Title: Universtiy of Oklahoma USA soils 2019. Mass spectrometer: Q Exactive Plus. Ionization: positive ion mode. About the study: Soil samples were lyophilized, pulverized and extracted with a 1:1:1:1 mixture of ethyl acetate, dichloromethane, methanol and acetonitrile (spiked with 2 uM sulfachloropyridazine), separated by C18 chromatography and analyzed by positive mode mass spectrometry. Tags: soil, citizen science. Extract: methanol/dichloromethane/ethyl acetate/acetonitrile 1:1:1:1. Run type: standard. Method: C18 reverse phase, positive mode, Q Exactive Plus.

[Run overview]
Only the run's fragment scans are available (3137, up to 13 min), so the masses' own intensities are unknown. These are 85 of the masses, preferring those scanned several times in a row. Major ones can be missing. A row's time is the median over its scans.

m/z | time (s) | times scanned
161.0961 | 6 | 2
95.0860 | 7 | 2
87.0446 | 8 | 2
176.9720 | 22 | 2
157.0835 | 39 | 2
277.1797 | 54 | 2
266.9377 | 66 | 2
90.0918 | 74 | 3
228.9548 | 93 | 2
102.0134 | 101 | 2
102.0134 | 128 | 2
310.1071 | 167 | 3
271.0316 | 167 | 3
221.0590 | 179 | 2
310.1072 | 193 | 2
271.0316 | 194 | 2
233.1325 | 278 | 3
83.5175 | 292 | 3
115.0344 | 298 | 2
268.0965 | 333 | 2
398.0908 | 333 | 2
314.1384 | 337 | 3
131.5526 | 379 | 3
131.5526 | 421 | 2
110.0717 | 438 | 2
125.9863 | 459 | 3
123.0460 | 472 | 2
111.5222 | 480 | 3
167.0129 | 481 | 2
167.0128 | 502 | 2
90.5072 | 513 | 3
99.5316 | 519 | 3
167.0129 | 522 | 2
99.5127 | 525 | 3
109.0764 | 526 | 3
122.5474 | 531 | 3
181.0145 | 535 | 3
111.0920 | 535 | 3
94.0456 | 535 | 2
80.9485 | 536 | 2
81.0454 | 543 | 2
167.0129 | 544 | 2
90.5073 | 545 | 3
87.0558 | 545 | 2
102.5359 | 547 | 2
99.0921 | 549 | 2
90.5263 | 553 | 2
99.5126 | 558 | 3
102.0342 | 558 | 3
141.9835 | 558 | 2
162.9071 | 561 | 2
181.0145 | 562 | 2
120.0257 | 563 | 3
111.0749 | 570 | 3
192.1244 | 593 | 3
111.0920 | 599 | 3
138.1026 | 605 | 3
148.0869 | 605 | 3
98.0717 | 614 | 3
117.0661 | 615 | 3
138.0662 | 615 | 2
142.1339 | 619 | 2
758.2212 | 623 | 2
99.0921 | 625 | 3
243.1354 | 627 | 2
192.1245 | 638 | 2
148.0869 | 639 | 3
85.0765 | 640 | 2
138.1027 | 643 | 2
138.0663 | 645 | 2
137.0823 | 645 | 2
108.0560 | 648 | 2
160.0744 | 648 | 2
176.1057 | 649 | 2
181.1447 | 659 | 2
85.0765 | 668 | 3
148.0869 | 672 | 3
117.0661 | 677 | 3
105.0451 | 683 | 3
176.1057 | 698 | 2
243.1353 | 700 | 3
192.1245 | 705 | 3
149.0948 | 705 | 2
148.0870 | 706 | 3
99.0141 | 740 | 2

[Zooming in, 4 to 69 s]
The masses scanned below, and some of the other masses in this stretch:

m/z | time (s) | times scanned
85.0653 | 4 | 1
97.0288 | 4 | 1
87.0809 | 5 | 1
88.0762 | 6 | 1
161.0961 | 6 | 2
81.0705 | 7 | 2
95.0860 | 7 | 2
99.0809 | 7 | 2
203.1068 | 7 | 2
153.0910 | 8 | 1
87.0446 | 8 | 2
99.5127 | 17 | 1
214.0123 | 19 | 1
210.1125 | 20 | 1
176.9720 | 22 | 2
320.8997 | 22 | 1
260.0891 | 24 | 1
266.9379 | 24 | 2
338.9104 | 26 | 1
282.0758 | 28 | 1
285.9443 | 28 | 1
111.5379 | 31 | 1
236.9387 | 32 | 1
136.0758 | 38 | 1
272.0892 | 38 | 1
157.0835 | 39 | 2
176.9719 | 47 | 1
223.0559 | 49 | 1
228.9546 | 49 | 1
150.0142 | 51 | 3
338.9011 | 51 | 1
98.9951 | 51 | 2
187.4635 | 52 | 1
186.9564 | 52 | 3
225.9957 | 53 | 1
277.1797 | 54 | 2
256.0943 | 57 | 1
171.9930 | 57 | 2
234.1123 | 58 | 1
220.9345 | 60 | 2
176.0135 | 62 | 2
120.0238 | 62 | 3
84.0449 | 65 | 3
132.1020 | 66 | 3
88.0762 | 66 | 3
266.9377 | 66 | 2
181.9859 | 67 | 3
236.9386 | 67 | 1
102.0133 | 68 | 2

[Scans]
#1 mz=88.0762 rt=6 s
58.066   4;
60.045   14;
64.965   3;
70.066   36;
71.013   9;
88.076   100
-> Likely formula C4H9NO ([M+H]+, ion C4H10NO+).
Possible structures for C4H9NO [M+H]+ (probability): 2-(1-Aziridinyl)ethanol, OCCN1CC1 (32%) | pyrrolidin-3-ol, OC1CCNC1 (6%) | 3-aminobutan-2-one, CC(=O)C(C)N (5%) | something else (57%)

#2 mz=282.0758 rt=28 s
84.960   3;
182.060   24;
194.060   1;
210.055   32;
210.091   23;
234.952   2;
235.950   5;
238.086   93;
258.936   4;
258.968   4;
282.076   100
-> Likely formula C16H11NO4 ([M+H]+, ion C16H12NO4+).

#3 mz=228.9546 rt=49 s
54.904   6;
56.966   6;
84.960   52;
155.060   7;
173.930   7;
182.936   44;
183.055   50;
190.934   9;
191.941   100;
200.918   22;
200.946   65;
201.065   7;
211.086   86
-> Likely inorganic or metal-containing ion.

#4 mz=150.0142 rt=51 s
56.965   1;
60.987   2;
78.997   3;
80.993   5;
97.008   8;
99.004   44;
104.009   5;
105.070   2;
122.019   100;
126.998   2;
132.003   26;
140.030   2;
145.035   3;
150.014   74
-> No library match. No confident formula. Losses from the precursor: H2O to 132.003, CO to 122.019.

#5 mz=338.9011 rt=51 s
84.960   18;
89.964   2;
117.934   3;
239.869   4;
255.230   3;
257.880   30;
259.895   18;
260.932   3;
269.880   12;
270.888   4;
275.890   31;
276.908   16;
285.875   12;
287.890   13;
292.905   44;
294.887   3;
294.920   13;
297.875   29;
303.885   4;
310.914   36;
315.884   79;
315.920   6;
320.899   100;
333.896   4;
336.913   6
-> Likely inorganic or metal-containing ion.

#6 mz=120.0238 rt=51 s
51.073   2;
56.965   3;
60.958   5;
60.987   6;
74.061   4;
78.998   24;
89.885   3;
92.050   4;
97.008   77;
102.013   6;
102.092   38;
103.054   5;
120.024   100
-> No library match. No confident formula.

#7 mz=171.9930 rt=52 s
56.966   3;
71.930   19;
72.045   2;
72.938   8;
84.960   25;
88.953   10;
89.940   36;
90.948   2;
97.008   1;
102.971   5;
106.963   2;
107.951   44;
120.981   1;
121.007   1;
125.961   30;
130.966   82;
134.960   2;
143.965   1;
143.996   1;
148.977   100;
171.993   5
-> Likely inorganic or metal-containing ion.

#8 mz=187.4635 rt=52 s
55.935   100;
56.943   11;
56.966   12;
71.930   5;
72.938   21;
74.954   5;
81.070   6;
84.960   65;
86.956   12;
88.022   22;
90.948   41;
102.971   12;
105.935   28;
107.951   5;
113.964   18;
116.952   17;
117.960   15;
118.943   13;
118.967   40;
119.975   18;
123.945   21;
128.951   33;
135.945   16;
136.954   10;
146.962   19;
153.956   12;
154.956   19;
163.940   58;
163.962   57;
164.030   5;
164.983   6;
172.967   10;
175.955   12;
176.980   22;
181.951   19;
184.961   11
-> Likely inorganic or metal-containing ion.

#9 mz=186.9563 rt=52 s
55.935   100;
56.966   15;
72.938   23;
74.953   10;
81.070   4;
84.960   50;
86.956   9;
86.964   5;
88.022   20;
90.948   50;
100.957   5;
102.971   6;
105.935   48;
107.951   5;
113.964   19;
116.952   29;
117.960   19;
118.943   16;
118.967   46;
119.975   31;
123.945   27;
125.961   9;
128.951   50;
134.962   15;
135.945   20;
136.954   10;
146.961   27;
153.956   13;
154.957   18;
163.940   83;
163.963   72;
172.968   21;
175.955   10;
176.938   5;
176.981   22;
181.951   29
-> Likely inorganic or metal-containing ion.

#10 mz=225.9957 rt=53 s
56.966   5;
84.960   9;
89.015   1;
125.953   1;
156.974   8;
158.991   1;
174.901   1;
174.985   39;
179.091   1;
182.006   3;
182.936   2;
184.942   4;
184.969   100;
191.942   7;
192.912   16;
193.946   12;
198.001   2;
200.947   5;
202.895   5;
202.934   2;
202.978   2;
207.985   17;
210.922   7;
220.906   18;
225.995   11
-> Likely inorganic or metal-containing ion.

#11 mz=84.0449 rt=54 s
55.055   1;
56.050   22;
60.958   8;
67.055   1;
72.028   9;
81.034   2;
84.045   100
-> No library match. No confident formula. Losses from the precursor: CO to 56.050. Low-mass fragments fit 56.050 C3H6N+.

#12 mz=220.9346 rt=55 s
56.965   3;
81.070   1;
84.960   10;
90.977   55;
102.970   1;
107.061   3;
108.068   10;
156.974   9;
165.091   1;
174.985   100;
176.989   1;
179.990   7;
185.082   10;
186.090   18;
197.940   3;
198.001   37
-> Likely inorganic or metal-containing ion.

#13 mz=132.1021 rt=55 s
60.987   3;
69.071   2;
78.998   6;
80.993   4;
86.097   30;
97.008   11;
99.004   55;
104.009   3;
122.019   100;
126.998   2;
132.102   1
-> Composition C6H14NO2+; not identified further. Some main peaks are unassigned, so the spectrum may be mixed.

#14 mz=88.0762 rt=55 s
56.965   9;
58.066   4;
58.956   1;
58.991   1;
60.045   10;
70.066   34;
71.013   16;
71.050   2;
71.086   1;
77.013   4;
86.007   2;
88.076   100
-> Likely formula C4H9NO ([M+H]+, ion C4H10NO+).
Possible structures for C4H9NO [M+H]+ (probability): N-ethylacetamide, CCNC(C)=O (43%) | 3-methylazetidin-2-ol, CC1CNC1O (6%) | 1-methylazetidin-2-ol, CN1CCC1O (6%) | 2-methylazetidin-2-ol, CC1(O)CCN1 (4%) | something else (41%)

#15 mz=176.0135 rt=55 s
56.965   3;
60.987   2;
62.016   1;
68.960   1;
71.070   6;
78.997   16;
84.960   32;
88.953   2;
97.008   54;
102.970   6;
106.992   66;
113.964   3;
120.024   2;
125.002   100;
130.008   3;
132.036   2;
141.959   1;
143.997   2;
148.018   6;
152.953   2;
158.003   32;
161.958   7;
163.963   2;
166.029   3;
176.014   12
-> Likely calcium adduct ion: CaC6H6N3O+.

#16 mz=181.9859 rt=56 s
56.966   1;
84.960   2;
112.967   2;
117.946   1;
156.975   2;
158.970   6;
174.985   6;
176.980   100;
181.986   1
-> Likely inorganic or metal-containing ion.

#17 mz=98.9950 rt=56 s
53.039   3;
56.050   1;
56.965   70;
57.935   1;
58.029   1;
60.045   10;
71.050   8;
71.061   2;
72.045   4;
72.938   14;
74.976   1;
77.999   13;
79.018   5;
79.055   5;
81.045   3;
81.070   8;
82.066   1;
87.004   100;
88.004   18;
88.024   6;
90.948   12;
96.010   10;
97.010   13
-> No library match. No confident formula.

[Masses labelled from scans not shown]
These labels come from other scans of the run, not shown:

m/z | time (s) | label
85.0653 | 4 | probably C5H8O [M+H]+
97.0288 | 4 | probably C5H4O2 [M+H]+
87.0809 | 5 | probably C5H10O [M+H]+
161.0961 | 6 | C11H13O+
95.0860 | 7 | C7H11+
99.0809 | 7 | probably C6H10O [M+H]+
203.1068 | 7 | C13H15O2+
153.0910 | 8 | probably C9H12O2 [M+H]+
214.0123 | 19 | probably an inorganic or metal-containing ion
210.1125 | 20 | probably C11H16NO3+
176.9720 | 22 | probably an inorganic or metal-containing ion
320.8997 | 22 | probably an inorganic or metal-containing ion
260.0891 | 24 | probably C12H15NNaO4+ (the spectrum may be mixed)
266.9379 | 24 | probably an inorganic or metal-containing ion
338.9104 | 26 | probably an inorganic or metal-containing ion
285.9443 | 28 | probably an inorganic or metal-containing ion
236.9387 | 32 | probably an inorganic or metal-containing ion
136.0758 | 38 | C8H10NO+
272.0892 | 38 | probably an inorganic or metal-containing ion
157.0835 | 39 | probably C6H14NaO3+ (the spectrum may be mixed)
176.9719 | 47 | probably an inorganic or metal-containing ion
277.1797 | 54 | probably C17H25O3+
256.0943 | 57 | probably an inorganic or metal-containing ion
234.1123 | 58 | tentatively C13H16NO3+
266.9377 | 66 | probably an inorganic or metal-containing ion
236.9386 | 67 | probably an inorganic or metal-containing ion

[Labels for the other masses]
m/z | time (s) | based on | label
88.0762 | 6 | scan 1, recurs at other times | probably C4H9NO [M+H]+ (perhaps background, or a peak's tail)
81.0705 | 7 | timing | probably [M+H-H2O]+ of the molecule that gives 99.0809 (C6H10O)
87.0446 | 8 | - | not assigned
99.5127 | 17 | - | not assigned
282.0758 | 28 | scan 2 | probably C16H11NO4 [M+H]+
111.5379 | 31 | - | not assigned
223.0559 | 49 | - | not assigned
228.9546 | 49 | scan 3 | probably an inorganic or metal-containing ion
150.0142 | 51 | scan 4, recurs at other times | not assigned (perhaps background, or a peak's tail)
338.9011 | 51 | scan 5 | probably an inorganic or metal-containing ion
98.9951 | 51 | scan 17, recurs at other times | not assigned (perhaps background, or a peak's tail)
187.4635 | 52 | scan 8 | probably an inorganic or metal-containing ion
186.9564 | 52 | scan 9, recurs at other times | probably an inorganic or metal-containing ion (perhaps background, or a peak's tail)
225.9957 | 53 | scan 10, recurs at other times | probably an inorganic or metal-containing ion (perhaps background, or a peak's tail)
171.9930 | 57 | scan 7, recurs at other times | probably an inorganic or metal-containing ion (perhaps background, or a peak's tail)
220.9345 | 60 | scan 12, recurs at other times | probably an inorganic or metal-containing ion (perhaps background, or a peak's tail)
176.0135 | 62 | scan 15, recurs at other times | probably a calcium adduct ion (perhaps background, or a peak's tail)
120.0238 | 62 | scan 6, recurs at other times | not assigned (perhaps background, or a peak's tail)
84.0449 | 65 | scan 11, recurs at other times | not assigned (perhaps background, or a peak's tail)
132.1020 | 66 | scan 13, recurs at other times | probably C6H14NO2+ (the spectrum may be mixed) (perhaps background, or a peak's tail)
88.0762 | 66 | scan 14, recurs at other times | probably C4H9NO [M+H]+ (perhaps background, or a peak's tail)
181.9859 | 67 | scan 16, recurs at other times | probably an inorganic or metal-containing ion (perhaps background, or a peak's tail)
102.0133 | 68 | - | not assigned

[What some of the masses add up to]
- At 7 s, 2 masses probably come from one molecule, C6H10O: 99.0809 [M+H]+ and 81.0705 [M+H-H2O]+.